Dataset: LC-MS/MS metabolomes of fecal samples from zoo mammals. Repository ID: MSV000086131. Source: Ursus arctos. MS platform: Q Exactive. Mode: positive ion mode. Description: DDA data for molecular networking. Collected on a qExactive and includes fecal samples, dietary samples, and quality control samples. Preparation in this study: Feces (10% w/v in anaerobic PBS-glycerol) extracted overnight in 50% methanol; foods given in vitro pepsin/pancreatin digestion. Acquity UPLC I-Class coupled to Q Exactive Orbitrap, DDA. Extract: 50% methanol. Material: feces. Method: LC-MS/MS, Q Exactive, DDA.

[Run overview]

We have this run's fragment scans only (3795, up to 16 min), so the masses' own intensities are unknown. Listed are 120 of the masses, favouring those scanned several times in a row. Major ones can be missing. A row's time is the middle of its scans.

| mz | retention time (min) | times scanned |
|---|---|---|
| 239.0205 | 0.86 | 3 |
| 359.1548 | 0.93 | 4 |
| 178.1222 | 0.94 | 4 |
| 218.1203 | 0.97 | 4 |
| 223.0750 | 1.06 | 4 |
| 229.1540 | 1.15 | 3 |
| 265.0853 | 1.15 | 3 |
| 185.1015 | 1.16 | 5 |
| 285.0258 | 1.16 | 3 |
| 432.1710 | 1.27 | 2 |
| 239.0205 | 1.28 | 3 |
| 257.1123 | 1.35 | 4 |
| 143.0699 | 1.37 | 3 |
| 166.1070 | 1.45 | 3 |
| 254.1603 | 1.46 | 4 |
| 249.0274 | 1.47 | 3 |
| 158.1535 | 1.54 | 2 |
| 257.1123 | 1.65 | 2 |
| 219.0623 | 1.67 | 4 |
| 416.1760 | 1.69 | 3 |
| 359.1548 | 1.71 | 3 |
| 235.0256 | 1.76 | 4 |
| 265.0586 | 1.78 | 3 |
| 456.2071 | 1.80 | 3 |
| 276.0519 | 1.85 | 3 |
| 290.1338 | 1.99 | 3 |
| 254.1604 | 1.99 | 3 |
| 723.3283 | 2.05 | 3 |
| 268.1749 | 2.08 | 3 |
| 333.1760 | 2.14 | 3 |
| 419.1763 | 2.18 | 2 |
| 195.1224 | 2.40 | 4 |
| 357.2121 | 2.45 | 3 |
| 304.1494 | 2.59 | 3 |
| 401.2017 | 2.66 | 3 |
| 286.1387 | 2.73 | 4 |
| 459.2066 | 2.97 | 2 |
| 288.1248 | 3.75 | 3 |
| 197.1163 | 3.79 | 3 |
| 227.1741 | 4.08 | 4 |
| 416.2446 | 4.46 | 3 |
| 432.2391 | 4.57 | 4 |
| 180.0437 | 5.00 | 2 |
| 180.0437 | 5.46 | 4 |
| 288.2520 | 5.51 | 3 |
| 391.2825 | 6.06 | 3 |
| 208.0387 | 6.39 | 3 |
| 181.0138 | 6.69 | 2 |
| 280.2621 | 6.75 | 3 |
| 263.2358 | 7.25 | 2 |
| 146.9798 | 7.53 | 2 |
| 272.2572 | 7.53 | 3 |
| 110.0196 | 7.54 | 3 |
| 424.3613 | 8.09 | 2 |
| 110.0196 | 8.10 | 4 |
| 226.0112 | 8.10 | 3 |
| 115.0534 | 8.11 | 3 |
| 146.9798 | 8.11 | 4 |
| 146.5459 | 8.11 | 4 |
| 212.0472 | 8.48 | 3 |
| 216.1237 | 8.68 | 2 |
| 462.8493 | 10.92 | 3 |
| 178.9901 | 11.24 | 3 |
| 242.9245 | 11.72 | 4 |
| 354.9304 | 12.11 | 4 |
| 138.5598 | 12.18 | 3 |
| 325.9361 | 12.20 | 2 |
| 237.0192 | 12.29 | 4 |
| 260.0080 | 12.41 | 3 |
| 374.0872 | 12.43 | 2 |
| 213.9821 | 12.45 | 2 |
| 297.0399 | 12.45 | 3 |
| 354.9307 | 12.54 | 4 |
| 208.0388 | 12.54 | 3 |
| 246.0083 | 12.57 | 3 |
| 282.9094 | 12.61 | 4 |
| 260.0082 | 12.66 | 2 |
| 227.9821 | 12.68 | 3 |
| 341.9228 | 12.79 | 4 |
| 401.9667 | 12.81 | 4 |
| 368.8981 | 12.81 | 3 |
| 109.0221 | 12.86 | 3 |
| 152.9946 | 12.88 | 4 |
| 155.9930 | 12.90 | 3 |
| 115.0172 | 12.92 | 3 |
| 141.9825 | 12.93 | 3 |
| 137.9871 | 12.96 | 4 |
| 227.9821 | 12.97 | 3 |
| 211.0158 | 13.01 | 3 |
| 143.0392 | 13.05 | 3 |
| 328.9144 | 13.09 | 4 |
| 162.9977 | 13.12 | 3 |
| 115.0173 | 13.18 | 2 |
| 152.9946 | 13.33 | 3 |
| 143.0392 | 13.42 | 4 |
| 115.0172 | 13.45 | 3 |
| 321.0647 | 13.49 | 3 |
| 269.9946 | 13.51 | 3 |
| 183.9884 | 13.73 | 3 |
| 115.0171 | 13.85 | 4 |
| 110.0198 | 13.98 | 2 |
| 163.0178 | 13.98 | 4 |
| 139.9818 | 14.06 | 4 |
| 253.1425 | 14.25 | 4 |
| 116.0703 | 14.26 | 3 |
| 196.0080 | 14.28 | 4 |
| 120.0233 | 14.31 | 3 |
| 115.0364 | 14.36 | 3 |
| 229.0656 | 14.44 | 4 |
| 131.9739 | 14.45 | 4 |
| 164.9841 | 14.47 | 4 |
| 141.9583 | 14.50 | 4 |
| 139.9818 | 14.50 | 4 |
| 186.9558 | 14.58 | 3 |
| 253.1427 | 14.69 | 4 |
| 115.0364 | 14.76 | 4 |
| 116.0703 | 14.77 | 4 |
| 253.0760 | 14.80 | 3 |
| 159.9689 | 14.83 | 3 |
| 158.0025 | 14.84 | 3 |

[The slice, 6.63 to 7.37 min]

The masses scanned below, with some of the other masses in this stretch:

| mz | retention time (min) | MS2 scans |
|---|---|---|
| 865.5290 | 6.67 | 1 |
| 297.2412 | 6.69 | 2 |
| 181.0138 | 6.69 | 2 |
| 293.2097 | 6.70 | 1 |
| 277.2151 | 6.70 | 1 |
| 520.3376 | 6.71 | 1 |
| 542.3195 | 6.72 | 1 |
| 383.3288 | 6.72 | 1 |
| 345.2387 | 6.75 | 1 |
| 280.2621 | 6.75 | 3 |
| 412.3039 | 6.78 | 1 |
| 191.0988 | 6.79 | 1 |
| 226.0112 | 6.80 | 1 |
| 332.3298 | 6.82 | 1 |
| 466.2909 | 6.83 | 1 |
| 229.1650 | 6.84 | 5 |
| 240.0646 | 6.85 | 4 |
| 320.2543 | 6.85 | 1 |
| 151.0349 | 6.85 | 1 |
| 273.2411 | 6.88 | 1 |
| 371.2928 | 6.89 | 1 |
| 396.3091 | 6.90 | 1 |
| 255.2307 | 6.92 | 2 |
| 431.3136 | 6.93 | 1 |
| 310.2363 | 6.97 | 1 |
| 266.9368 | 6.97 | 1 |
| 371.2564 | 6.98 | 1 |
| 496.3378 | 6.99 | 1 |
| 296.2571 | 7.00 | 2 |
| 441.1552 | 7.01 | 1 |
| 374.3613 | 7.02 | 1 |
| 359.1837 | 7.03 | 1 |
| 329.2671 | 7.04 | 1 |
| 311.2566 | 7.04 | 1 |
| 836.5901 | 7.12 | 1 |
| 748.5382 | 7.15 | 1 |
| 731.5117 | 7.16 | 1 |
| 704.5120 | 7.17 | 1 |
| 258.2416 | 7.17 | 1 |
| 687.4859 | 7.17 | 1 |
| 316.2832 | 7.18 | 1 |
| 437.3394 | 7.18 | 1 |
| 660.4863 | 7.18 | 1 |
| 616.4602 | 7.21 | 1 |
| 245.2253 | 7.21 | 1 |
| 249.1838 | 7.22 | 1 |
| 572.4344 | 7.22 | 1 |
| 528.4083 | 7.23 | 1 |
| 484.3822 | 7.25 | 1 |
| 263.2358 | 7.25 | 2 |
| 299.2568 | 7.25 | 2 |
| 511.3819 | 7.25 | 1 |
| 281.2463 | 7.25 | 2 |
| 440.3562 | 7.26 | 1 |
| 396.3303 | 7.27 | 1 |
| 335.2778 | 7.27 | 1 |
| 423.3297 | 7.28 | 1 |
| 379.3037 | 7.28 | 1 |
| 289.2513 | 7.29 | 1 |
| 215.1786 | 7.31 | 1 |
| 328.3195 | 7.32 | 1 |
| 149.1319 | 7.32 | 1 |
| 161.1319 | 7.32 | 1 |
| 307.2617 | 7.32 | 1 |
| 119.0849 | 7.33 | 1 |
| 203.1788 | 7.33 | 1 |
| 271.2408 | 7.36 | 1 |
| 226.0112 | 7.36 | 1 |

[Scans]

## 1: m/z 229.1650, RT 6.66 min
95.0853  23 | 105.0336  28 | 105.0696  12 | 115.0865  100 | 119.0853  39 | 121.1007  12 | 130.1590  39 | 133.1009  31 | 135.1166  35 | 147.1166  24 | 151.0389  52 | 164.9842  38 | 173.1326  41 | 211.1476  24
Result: Ion formula probably C10H21N4O2+. A better scan would help confirm this. Confidence 0.75.
Annotated peaks:
- 130.1590: C8H20N+ (C2HN3O2 lost)
- 115.0865: C5H11N2O+ (C5H10N2O lost)
- 105.0696: C8H9+
- 105.0336: C7H5O+
- 95.0853: C7H11+ (C3H10N4O2 lost)

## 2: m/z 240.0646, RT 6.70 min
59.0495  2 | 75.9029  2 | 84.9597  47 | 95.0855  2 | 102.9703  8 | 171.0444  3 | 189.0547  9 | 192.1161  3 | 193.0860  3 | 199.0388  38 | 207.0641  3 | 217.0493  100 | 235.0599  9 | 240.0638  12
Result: Reads as calcium adduct ion (CaC8H14N3O3+). Confidence 0.84.

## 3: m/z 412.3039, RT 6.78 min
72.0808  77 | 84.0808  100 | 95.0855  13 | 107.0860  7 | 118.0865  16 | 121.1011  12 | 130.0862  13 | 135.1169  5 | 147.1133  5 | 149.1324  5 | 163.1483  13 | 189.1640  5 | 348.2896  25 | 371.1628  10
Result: Ion formula probably C23H42NO5+. Confidence 0.84.
Annotated peaks:
- 348.2896: C22H38NO2+ (CH2O2 + H2O lost)
- 189.1640: C14H21+
- 163.1483: C12H19+
- 149.1324: C11H17+
- 135.1169: C10H15+
- 130.0862: C6H12NO2+
- 121.1011: C9H13+
- 118.0865: C5H12NO2+
- 107.0860: C8H11+
- 95.0855: C7H11+
- 84.0808: C5H10N+
- 72.0808: C4H10N+

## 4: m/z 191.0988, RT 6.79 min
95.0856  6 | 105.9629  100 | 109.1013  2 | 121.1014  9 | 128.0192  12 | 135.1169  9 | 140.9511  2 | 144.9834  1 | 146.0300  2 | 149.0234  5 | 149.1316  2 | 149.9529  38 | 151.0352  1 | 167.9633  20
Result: Formula: undetermined. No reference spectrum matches.

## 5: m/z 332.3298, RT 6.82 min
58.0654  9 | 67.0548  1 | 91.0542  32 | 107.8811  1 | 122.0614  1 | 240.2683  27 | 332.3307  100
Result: The ion is C23H42N+. Confidence 1.00.
Annotated peaks:
- 332.3307: precursor
- 240.2683: C16H34N+ (C7H8 lost)
- 91.0542: C7H7+
- 58.0654: C3H8N+

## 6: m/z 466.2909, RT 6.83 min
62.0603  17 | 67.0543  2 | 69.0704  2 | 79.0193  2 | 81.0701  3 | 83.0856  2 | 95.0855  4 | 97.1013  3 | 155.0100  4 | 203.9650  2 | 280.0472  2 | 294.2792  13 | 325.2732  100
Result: [M+H]+ of LPE 17:1, C22H44NO7P (rule-based lipid annotation).
Annotated peaks:
- 325.2732: C20H37O3+ (C2H8NO4P lost)
- 294.2792: C19H36NO+ (C3H9O6P lost)
- 62.0603: C2H8NO+

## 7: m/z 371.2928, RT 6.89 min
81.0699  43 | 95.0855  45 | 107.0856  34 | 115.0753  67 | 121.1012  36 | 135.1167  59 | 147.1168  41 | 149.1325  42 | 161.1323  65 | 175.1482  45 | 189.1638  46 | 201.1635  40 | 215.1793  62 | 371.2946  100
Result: The ion is C25H39O2+. Confidence 1.00.
Annotated peaks:
- 371.2946: precursor
- 215.1793: C16H23+ (C9H16O2 lost)
- 201.1635: C15H21+ (C10H18O2 lost)
- 189.1638: C14H21+ (C11H18O2 lost)
- 175.1482: C13H19+ (C12H20O2 lost)
- 161.1323: C12H17+
- 149.1325: C11H17+
- 147.1168: C11H15+
- 135.1167: C10H15+
- 121.1012: C9H13+
- 115.0753: C6H11O2+
- 107.0856: C8H11+
- 95.0855: C7H11+
- 81.0699: C6H9+

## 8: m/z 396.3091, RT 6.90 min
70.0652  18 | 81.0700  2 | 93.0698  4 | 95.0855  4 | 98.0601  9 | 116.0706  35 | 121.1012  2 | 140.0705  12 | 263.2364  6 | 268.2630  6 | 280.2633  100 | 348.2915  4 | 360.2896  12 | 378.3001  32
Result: The ion is C23H42NO4+. Confidence 0.97.
Annotated peaks:
- 378.3001: C23H40NO3+ (H2O lost)
- 360.2896: C23H38NO2+ (2 H2O lost)
- 280.2633: C18H34NO+ (C5H8O3 lost)
- 268.2630: C17H34NO+ (C6H8O3 lost)
- 263.2364: C18H31O+ (C5H11NO3 lost)
- 140.0705: C7H10NO2+
- 116.0706: C5H10NO2+
- 98.0601: C5H8NO+
- 70.0652: C4H8N+

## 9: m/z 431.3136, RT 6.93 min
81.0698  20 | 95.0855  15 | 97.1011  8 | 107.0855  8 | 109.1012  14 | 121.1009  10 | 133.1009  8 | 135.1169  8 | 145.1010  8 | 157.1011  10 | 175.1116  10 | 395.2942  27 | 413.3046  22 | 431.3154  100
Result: The ion is C27H43O4+. Confidence 1.00.
Annotated peaks:
- 431.3154: precursor
- 413.3046: C27H41O3+ (H2O lost)
- 395.2942: C27H39O2+ (2 H2O lost)
- 175.1116: C12H15O+
- 157.1011: C12H13+
- 145.1010: C11H13+
- 135.1169: C10H15+
- 133.1009: C10H13+
- 121.1009: C9H13+
- 109.1012: C8H13+
- 107.0855: C8H11+
- 97.1011: C7H13+
- 95.0855: C7H11+
- 81.0698: C6H9+

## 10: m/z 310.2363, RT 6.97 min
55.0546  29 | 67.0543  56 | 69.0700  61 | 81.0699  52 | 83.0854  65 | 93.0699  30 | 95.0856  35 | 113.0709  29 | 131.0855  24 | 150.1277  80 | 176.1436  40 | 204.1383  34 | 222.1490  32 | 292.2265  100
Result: C18H32NO3+; most likely C18H31NO3 as [M+H]+. No structure assigned. Confidence 0.80.
Possible structures for C18H31NO3 [M+H]+ (probability):
- 8-(3-hydroxyimino-2-pentylcyclopenten-1-yl)octanoic acid, CCCCCC1=C(CCCCCCCC(=O)O)CCC1=NO, p=0.31
- something else, p=0.69
Annotated peaks:
- 292.2265: C18H30NO2+ (H2O lost)
- 222.1490: C13H20NO2+ (C5H12O lost)
- 176.1436: C12H18N+ (C6H14O3 lost)
- 150.1277: C10H16N+ (C8H16O3 lost)
- 131.0855: C10H11+
- 95.0856: C7H11+
- 93.0699: C7H9+
- 83.0854: C6H11+
- 81.0699: C6H9+
- 69.0700: C5H9+
- 67.0543: C5H7+
- 55.0546: C4H7+

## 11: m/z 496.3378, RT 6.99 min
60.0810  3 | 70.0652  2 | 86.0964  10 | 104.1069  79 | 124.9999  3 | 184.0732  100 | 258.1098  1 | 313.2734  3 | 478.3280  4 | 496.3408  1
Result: Lipid: LPC 16:0 (C24H50NO7P, [M+H]+).
Annotated peaks:
- 496.3408: precursor
- 184.0732: C5H15NO4P+
- 104.1069: C5H14NO+
- 86.0964: C5H12N+

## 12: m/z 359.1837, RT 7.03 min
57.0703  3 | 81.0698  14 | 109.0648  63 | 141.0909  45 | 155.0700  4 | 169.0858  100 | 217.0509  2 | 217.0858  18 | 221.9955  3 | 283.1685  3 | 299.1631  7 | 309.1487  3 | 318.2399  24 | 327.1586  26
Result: C21H27O5+; most likely C21H26O5 as [M+H]+. No structure assigned. Confidence 0.96.
Annotated peaks:
- 327.1586: C20H23O4+ (CH4O lost)
- 299.1631: C19H23O3+ (C2H4O2 lost)
- 217.0858: C13H13O3+ (C8H14O2 lost)
- 169.0858: C9H13O3+ (C12H14O2 lost)
- 141.0909: C8H13O2+
- 109.0648: C7H9O+
- 81.0698: C6H9+

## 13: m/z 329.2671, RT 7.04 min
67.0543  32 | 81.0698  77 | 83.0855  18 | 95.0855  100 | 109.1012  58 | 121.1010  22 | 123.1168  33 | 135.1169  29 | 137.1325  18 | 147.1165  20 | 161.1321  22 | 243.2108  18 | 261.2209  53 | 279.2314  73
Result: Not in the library, but it fragments like 8-hydroxy-8-(3-octyloxiran-2-yl)octanoic acid (CCCCCCCCC1OC1C(O)CCCCCCC(=O)O) offset by +14.0157 = +CH2. Ion C19H37O4+, neutral C19H36O4. Suggests one more CH2 (methylated form or homolog). The formula is firmer than the structure.
Annotated peaks:
- 279.2314: C18H31O2+
- 261.2209: C18H29O+
- 243.2108: C18H27+
- 161.1321: C12H17+
- 147.1165: C11H15+
- 137.1325: C10H17+ (C9H20O4 lost)
- 135.1169: C10H15+
- 123.1168: C9H15+
- 121.1010: C9H13+
- 109.1012: C8H13+
- 95.0855: C7H11+
- 83.0855: C6H11+
- 81.0698: C6H9+

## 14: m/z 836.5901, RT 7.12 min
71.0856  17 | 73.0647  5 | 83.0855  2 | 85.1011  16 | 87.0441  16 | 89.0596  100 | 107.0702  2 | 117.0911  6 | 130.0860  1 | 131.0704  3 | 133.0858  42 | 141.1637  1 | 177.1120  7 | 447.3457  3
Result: C40H86NO16+; most likely C40H82O16 as [M+NH4]+. No structure assigned. Confidence 0.91.
Possible structures for C40H82O16 [M+NH4]+ (probability):
- CCCCCCCCCCOCCOCCOCCOCCOCCOCCOCCOCCOCCOCCOCCOCCOCCOCCOCCO, p=0.48
- something else, p=0.52
Annotated peaks:
- 177.1120: C8H17O4+
- 133.0858: C6H13O3+
- 117.0911: C6H13O2+
- 89.0596: C4H9O2+
- 87.0441: C4H7O2+
- 85.1011: C6H13+
- 73.0647: C4H9O+
- 71.0856: C5H11+

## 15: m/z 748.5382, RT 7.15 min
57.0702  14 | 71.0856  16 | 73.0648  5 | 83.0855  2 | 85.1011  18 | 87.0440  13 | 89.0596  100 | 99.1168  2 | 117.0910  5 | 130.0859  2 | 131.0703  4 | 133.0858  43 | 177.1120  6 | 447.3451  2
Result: Tentatively CCCCCCCCCCOCCOCCOCCOCCOCCOCCOCCOCCOCCOCCOCCOCCOCCO or a related isomer (C36H74O14, [M+NH4]+). Confidence 0.61.
Annotated peaks:
- 177.1120: C8H17O4+
- 133.0858: C6H13O3+
- 117.0910: C6H13O2+
- 89.0596: C4H9O2+
- 87.0440: C4H7O2+
- 85.1011: C6H13+
- 73.0648: C4H9O+
- 71.0856: C5H11+
- 57.0702: C4H9+

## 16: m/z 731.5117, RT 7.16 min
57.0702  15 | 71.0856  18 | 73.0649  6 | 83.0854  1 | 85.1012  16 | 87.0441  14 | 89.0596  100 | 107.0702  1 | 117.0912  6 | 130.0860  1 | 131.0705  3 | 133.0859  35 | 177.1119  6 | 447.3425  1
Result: Comes out with scan 15, and together they fit one molecule, C36H74O14, as [M+NH4]+ there and [M+H]+ here. The ion is then C36H75O14+.
Annotated peaks:
- 177.1119: C8H17O4+
- 133.0859: C6H13O3+
- 117.0912: C6H13O2+
- 89.0596: C4H9O2+
- 87.0441: C4H7O2+
- 85.1012: C6H13+
- 73.0649: C4H9O+
- 71.0856: C5H11+
- 57.0702: C4H9+

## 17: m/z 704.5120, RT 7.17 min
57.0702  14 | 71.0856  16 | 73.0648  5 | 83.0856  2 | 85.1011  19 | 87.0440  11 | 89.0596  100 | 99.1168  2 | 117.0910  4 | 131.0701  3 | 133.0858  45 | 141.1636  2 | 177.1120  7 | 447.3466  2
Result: Tentatively CCCCCCCCCCOCCOCCOCCOCCOCCOCCOCCOCCOCCOCCOCCOCCO or a related isomer (C34H70O13, [M+NH4]+). Confidence 0.58.
Annotated peaks:
- 177.1120: C8H17O4+
- 133.0858: C6H13O3+
- 117.0910: C6H13O2+
- 89.0596: C4H9O2+
- 87.0440: C4H7O2+
- 85.1011: C6H13+
- 73.0648: C4H9O+
- 71.0856: C5H11+
- 57.0702: C4H9+

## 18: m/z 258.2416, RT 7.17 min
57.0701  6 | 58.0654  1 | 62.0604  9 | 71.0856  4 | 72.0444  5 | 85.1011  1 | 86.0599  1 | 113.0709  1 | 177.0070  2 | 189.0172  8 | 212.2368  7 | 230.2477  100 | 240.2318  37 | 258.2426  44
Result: The ion is C15H32NO2+. Confidence 1.00.
Annotated peaks:
- 258.2426: precursor
- 240.2318: C15H30NO+ (H2O lost)
- 230.2477: C14H32NO+ (CO lost)
- 212.2368: C14H30N+ (CH2O2 lost)
- 72.0444: C3H6NO+ (C12H26O lost)
- 62.0604: C2H8NO+ (C13H24O lost)
- 57.0701: C4H9+

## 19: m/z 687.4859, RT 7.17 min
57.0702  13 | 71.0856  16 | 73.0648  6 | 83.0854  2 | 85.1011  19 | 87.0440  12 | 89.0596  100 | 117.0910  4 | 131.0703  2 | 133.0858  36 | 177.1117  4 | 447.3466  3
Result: Elutes with scan 17, and together they fit one molecule, C34H70O13, as [M+NH4]+ there and [M+H]+ here. The ion is then C34H71O13+.
Annotated peaks:
- 133.0858: C6H13O3+
- 117.0910: C6H13O2+
- 89.0596: C4H9O2+
- 87.0440: C4H7O2+
- 85.1011: C6H13+
- 73.0648: C4H9O+
- 71.0856: C5H11+
- 57.0702: C4H9+

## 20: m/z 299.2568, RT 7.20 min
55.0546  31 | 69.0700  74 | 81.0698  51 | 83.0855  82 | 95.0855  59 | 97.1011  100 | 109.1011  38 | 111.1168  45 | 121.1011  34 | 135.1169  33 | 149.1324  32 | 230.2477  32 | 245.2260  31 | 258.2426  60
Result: The ion is C18H35O3+. Confidence 1.00.
Annotated peaks:
- 245.2260: C18H29+ (3 H2O lost)
- 149.1324: C11H17+
- 135.1169: C10H15+
- 121.1011: C9H13+
- 111.1168: C8H15+ (C10H20O3 lost)
- 109.1011: C8H13+ (C10H22O3 lost)
- 97.1011: C7H13+
- 95.0855: C7H11+
- 83.0855: C6H11+
- 81.0698: C6H9+
- 69.0700: C5H9+
- 55.0546: C4H7+

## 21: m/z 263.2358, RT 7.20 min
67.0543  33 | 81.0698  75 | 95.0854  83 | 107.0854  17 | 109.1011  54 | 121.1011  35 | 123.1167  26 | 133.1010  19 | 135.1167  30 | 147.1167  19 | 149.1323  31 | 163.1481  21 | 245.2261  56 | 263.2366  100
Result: The ion is C18H31O+. Confidence 1.00.
Annotated peaks:
- 263.2366: precursor
- 245.2261: C18H29+ (H2O lost)
- 163.1481: C12H19+ (C6H12O lost)
- 149.1323: C11H17+ (C7H14O lost)
- 147.1167: C11H15+ (C7H16O lost)
- 135.1167: C10H15+ (C8H16O lost)
- 133.1010: C10H13+ (C8H18O lost)
- 123.1167: C9H15+ (C9H16O lost)
- 121.1011: C9H13+ (C9H18O lost)
- 109.1011: C8H13+ (C10H18O lost)
- 107.0854: C8H11+ (C10H20O lost)
- 95.0854: C7H11+ (C11H20O lost)
- 81.0698: C6H9+ (C12H22O lost)
- 67.0543: C5H7+ (C13H24O lost)

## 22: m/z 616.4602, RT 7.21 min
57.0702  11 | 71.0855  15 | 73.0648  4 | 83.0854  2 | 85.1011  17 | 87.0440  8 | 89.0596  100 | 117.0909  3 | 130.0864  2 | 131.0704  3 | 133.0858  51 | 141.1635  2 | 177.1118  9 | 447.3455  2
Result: C30H66NO11+; most likely C30H62O11 as [M+NH4]+. No structure assigned. Confidence 0.99.
Possible structures for C30H62O11 [M+NH4]+ (probability):
- CCCCCCCCCCOCCOCCOCCOCCOCCOCCOCCOCCOCCOCCO, p=0.46
- something else, p=0.54
Annotated peaks:
- 177.1118: C8H17O4+
- 133.0858: C6H13O3+
- 89.0596: C4H9O2+
- 87.0440: C4H7O2+
- 85.1011: C6H13+
- 71.0855: C5H11+
- 57.0702: C4H9+

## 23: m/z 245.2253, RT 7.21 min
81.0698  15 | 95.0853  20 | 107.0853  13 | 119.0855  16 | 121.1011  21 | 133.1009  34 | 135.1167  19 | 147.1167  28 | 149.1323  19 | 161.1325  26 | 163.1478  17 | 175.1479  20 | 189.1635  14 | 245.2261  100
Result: The ion is C18H29+. Confidence 1.00.
Annotated peaks:
- 245.2261: precursor
- 189.1635: C14H21+ (C4H8 lost)
- 175.1479: C13H19+ (C5H10 lost)
- 163.1478: C12H19+ (C6H10 lost)
- 161.1325: C12H17+ (C6H12 lost)
- 149.1323: C11H17+ (C7H12 lost)
- 147.1167: C11H15+ (C7H14 lost)
- 135.1167: C10H15+ (C8H14 lost)
- 133.1009: C10H13+ (C8H16 lost)
- 121.1011: C9H13+ (C9H16 lost)
- 119.0855: C9H11+ (C9H18 lost)
- 107.0853: C8H11+ (C10H18 lost)
- 95.0853: C7H11+ (C11H18 lost)
- 81.0698: C6H9+ (C12H20 lost)

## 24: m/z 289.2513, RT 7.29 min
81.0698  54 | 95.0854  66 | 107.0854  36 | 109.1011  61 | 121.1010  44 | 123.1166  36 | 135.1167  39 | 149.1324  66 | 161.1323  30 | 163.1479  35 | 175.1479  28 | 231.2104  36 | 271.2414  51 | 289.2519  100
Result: The ion is C20H33O+. Confidence 1.00.
Annotated peaks:
- 289.2519: precursor
- 271.2414: C20H31+ (H2O lost)
- 231.2104: C17H27+ (C3H6O lost)
- 175.1479: C13H19+ (C7H14O lost)
- 163.1479: C12H19+ (C8H14O lost)
- 161.1323: C12H17+ (C8H16O lost)
- 149.1324: C11H17+ (C9H16O lost)
- 135.1167: C10H15+ (C10H18O lost)
- 123.1166: C9H15+ (C11H18O lost)
- 121.1010: C9H13+ (C11H20O lost)
- 109.1011: C8H13+ (C12H20O lost)
- 107.0854: C8H11+ (C12H22O lost)
- 95.0854: C7H11+ (C13H22O lost)
- 81.0698: C6H9+

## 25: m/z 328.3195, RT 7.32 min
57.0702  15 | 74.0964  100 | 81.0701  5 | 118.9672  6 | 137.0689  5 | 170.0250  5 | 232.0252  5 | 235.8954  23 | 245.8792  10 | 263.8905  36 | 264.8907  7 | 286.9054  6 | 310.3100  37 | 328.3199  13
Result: C20H42NO2+; most likely C20H41NO2 as [M+H]+. No structure assigned. Confidence 0.78.
Possible structures for C20H41NO2 [M+H]+ (probability):
- CCCCCCCCCCCCCC(O)CC(=O)NCC(C)C (in silico), p=0.10
- something else, p=0.90
Annotated peaks:
- 328.3199: precursor
- 310.3100: C20H40NO+ (H2O lost)
- 81.0701: C6H9+
- 74.0964: C4H12N+
- 57.0702: C4H9+

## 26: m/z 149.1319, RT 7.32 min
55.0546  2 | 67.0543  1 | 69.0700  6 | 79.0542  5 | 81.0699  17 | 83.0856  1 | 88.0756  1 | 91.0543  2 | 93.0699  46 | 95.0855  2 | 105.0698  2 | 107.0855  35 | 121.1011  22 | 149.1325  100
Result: The ion is C11H17+. Confidence 1.00.
Annotated peaks:
- 149.1325: precursor
- 121.1011: C9H13+ (C2H4 lost)
- 107.0855: C8H11+ (C3H6 lost)
- 105.0698: C8H9+ (C3H8 lost)
- 95.0855: C7H11+ (C4H6 lost)
- 93.0699: C7H9+ (C4H8 lost)
- 91.0543: C7H7+ (C4H10 lost)
- 81.0699: C6H9+ (C5H8 lost)
- 79.0542: C6H7+ (C5H10 lost)
- 69.0700: C5H9+ (C6H8 lost)
- 55.0546: C4H7+ (C7H10 lost)

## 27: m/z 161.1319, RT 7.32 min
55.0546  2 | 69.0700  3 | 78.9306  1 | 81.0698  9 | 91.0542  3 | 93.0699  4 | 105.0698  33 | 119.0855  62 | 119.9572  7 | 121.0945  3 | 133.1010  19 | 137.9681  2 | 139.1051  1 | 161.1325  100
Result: The ion is C12H17+. Confidence 0.99.
Annotated peaks:
- 161.1325: precursor
- 133.1010: C10H13+ (C2H4 lost)
- 119.0855: C9H11+ (C3H6 lost)
- 105.0698: C8H9+ (C4H8 lost)
- 93.0699: C7H9+ (C5H8 lost)
- 91.0542: C7H7+ (C5H10 lost)
- 81.0698: C6H9+ (C6H8 lost)
- 69.0700: C5H9+ (C7H8 lost)

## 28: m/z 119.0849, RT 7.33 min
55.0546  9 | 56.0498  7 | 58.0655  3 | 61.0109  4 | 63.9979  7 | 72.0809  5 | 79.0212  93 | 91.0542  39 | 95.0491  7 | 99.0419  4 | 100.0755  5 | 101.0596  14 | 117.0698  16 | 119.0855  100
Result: Ion formula probably C9H11+.

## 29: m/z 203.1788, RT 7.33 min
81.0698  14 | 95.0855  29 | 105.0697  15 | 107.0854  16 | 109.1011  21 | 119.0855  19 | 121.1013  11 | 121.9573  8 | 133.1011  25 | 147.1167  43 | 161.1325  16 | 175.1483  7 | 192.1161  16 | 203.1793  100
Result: The ion is C15H23+. Confidence 1.00.
Annotated peaks:
- 203.1793: precursor
- 175.1483: C13H19+ (C2H4 lost)
- 161.1325: C12H17+ (C3H6 lost)
- 147.1167: C11H15+ (C4H8 lost)
- 133.1011: C10H13+ (C5H10 lost)
- 121.1013: C9H13+ (C6H10 lost)
- 119.0855: C9H11+ (C6H12 lost)
- 109.1011: C8H13+ (C7H10 lost)
- 107.0854: C8H11+ (C7H12 lost)
- 105.0697: C8H9+ (C7H14 lost)
- 95.0855: C7H11+ (C8H12 lost)
- 81.0698: C6H9+ (C9H14 lost)

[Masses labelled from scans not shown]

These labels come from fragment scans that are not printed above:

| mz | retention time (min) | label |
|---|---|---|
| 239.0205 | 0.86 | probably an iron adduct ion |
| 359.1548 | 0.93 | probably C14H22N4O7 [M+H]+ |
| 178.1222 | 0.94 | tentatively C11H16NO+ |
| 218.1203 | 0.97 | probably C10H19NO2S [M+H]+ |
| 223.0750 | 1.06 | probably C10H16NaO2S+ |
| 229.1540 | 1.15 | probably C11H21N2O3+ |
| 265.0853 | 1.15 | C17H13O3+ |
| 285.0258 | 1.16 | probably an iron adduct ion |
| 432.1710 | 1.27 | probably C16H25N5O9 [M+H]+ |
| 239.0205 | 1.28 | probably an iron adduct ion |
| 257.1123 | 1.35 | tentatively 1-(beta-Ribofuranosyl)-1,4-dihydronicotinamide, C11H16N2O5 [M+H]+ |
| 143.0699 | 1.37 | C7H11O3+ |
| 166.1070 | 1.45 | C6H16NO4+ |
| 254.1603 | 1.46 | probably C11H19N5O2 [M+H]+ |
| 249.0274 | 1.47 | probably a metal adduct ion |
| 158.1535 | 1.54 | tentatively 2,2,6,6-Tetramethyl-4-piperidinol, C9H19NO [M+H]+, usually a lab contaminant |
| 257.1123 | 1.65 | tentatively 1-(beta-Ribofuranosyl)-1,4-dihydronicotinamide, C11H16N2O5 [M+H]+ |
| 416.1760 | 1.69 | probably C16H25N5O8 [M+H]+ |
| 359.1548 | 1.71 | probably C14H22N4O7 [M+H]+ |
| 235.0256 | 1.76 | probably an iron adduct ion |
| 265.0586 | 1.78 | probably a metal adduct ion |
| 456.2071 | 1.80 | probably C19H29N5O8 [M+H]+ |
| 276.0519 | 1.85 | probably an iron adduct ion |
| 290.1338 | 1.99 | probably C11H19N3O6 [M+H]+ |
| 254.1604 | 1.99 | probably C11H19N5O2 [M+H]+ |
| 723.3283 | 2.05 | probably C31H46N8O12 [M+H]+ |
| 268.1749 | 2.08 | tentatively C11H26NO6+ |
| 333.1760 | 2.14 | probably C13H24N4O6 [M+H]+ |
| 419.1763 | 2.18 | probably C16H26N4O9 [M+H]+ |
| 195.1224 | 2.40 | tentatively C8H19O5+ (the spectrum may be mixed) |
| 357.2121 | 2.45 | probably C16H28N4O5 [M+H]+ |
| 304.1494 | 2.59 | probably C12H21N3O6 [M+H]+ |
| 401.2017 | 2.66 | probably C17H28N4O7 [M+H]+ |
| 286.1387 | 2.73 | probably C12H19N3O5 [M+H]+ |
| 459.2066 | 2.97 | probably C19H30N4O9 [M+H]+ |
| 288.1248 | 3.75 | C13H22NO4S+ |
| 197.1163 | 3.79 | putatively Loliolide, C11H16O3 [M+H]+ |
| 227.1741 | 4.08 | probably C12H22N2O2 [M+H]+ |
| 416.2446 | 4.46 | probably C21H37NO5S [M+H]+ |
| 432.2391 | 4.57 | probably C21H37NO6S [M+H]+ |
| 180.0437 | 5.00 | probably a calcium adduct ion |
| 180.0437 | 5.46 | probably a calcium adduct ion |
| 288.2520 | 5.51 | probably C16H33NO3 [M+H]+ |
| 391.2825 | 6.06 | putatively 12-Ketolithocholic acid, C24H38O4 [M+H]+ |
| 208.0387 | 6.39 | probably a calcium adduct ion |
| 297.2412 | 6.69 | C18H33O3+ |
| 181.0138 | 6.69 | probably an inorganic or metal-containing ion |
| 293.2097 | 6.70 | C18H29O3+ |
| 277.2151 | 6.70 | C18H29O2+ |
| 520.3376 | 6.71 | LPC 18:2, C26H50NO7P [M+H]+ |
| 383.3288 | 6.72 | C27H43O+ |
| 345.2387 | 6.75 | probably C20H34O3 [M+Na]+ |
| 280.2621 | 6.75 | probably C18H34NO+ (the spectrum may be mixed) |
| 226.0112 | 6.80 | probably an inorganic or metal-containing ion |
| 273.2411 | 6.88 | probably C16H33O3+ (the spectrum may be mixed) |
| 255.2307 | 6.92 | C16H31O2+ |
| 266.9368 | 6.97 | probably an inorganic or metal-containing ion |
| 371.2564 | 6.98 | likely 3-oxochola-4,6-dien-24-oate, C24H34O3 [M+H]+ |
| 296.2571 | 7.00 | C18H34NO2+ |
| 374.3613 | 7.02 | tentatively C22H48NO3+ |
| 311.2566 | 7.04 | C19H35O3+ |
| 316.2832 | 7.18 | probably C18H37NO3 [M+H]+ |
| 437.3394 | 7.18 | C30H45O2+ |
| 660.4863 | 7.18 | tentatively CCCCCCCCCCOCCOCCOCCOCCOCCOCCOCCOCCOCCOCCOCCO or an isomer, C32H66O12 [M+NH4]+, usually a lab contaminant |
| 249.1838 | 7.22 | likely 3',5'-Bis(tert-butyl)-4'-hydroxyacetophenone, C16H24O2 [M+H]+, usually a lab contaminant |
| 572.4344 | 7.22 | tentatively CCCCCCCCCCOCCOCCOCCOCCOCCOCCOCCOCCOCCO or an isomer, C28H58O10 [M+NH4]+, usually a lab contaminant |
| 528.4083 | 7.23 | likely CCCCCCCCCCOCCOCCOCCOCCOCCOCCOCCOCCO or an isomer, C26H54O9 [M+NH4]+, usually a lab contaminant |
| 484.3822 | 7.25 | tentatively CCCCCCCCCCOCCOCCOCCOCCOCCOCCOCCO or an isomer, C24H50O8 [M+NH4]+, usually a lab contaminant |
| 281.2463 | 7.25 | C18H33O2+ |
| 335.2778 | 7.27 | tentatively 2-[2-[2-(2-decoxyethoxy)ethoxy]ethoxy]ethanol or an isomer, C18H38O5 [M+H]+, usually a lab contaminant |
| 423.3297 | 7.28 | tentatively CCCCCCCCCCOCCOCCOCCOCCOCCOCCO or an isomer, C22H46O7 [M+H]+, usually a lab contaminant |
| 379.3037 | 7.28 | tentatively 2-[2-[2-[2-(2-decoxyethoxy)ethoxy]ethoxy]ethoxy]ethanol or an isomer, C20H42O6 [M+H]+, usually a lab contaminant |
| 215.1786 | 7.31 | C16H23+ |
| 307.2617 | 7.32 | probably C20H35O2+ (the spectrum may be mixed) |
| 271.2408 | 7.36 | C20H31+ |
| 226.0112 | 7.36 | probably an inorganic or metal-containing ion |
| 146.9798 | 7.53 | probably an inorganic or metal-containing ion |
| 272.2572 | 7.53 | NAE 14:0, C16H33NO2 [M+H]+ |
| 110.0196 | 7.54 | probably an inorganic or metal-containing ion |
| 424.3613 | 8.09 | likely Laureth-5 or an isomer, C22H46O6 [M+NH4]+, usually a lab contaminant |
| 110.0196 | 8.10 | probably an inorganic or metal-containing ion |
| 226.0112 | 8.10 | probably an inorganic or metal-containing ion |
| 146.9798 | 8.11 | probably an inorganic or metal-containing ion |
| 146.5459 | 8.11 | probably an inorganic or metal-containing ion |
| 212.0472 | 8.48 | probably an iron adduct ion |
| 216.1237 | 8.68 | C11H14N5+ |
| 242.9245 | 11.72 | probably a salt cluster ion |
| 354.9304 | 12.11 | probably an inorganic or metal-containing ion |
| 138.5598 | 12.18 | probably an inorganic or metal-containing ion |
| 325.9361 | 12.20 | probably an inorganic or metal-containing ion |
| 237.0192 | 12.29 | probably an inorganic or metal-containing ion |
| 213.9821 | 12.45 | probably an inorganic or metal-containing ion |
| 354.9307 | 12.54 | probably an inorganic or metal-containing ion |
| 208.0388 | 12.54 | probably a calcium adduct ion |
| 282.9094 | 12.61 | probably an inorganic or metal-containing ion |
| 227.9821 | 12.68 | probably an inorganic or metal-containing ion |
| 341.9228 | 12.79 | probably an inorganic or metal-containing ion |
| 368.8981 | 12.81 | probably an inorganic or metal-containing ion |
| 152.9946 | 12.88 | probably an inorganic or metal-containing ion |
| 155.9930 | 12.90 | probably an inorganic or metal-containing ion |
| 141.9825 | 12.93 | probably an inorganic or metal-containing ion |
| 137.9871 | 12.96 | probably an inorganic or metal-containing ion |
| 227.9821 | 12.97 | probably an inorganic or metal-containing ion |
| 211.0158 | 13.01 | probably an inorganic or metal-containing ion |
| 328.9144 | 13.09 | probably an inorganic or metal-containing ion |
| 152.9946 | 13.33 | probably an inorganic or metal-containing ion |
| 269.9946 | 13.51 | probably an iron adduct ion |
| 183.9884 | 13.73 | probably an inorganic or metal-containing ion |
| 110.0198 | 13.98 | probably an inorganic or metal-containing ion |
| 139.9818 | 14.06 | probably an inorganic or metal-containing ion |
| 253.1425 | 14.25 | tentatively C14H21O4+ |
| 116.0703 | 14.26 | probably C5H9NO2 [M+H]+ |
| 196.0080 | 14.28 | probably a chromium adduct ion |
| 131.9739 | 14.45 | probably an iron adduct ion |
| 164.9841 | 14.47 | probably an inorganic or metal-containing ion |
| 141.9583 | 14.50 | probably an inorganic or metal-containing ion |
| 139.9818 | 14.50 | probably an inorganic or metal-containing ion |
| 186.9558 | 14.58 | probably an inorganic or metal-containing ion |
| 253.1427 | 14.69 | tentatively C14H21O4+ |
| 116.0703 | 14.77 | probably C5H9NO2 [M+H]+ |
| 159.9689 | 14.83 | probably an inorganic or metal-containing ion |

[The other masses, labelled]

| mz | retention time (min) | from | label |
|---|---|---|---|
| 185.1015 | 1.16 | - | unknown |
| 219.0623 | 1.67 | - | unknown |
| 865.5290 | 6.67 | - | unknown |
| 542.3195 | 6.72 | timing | probably [M+Na]+ of the molecule that gives 520.3376 (LPC 18:2) |
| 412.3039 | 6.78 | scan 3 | tentatively C23H42NO5+ |
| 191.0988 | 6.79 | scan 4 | unknown |
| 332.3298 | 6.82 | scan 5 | C23H42N+ |
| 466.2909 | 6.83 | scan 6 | LPE 17:1, C22H44NO7P [M+H]+ |
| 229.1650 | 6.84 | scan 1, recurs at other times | tentatively C10H21N4O2+ (perhaps background, or a peak's tail) |
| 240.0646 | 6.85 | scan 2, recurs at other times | probably a calcium adduct ion (perhaps background, or a peak's tail) |
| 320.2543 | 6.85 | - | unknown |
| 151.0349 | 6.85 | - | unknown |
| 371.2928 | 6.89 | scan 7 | C25H39O2+ |
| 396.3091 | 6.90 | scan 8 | C23H42NO4+ |
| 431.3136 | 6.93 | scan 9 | C27H43O4+ |
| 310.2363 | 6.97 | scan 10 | probably C18H31NO3 [M+H]+ |
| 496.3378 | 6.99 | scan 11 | LPC 16:0, C24H50NO7P [M+H]+ |
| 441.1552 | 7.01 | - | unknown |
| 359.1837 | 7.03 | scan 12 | probably C21H26O5 [M+H]+ |
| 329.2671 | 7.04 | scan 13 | C19H37O4+ |
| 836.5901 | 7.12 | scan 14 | probably C40H82O16 [M+NH4]+, in a PEG-type series, so probably a contaminant |
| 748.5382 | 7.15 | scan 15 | tentatively CCCCCCCCCCOCCOCCOCCOCCOCCOCCOCCOCCOCCOCCOCCOCCOCCO or an isomer, C36H74O14 [M+NH4]+, usually a lab contaminant |
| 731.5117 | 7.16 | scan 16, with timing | probably [M+H]+ of the molecule that gives 748.5382 (C36H74O14), usually a lab contaminant |
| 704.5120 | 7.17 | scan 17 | tentatively CCCCCCCCCCOCCOCCOCCOCCOCCOCCOCCOCCOCCOCCOCCOCCO or an isomer, C34H70O13 [M+NH4]+, usually a lab contaminant |
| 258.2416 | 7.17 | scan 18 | C15H32NO2+ |
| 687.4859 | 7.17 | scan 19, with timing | probably [M+H]+ of the molecule that gives 704.5120 (C34H70O13), usually a lab contaminant |
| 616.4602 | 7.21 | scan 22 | probably C30H62O11 [M+NH4]+, in a PEG-type series, so probably a contaminant |
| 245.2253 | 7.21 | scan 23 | C18H29+ |
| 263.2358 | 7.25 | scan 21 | C18H31O+ |
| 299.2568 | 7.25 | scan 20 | C18H35O3+ |
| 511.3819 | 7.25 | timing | probably [M+H]+ of the molecule that gives 528.4083 (likely CCCCCCCCCCOCCOCCOCCOCCOCCOCCOCCOCCO or an isomer), usually a lab contaminant |
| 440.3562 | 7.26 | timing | probably [M+NH4]+ of the molecule that gives 423.3297 (tentatively CCCCCCCCCCOCCOCCOCCOCCOCCOCCO or an isomer), usually a lab contaminant |
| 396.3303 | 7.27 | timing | probably [M+NH4]+ of the molecule that gives 379.3037 (C20H42O6), usually a lab contaminant |
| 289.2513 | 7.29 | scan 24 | C20H33O+ |
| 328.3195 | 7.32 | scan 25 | probably C20H41NO2 [M+H]+ |
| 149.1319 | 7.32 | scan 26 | C11H17+ |
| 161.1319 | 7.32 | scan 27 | C12H17+ |
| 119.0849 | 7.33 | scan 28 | tentatively C9H11+ |
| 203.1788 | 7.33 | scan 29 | C15H23+ |
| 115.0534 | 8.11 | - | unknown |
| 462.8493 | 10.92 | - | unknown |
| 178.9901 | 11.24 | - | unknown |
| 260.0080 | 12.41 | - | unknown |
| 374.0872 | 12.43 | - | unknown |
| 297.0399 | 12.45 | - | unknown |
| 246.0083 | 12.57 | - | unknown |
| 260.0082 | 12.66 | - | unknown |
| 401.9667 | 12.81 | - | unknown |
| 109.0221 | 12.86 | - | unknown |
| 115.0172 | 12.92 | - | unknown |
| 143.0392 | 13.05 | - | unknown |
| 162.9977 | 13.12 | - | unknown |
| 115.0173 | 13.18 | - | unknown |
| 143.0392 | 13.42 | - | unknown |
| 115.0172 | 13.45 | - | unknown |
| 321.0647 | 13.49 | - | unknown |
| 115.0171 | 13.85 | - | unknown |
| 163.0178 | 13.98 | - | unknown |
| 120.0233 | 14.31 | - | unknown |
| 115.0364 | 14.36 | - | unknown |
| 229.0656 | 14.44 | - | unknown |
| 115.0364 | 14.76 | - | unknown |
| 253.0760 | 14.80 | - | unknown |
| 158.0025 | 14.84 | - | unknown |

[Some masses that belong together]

- At 6.71 min, 2 masses probably come from one molecule, LPC 18:2 (C26H50NO7P): 520.3376 [M+H]+ and 542.3195 [M+Na]+.
- At 7.15 min, 2 masses probably come from one molecule, tentatively CCCCCCCCCCOCCOCCOCCOCCOCCOCCOCCOCCOCCOCCOCCOCCOCCO or an isomer (C36H74O14), usually a lab contaminant: 748.5382 [M+NH4]+ and 731.5117 [M+H]+.
- At 7.17 min, 2 masses probably come from one molecule, tentatively CCCCCCCCCCOCCOCCOCCOCCOCCOCCOCCOCCOCCOCCOCCOCCO or an isomer (C34H70O13), usually a lab contaminant: 704.5120 [M+NH4]+ and 687.4859 [M+H]+.
- At 7.23 min, 2 masses probably come from one molecule, likely CCCCCCCCCCOCCOCCOCCOCCOCCOCCOCCOCCO or an isomer (C26H54O9), usually a lab contaminant: 528.4083 [M+NH4]+ and 511.3819 [M+H]+.
- At 7.28 min, 2 masses probably come from one molecule, tentatively CCCCCCCCCCOCCOCCOCCOCCOCCOCCO or an isomer (C22H46O7), usually a lab contaminant: 423.3297 [M+H]+ and 440.3562 [M+NH4]+.
- At 7.28 min, 2 masses probably come from one molecule, tentatively 2-[2-[2-[2-(2-decoxyethoxy)ethoxy]ethoxy]ethoxy]ethanol or an isomer (C20H42O6), usually a lab contaminant: 379.3037 [M+H]+ and 396.3303 [M+NH4]+.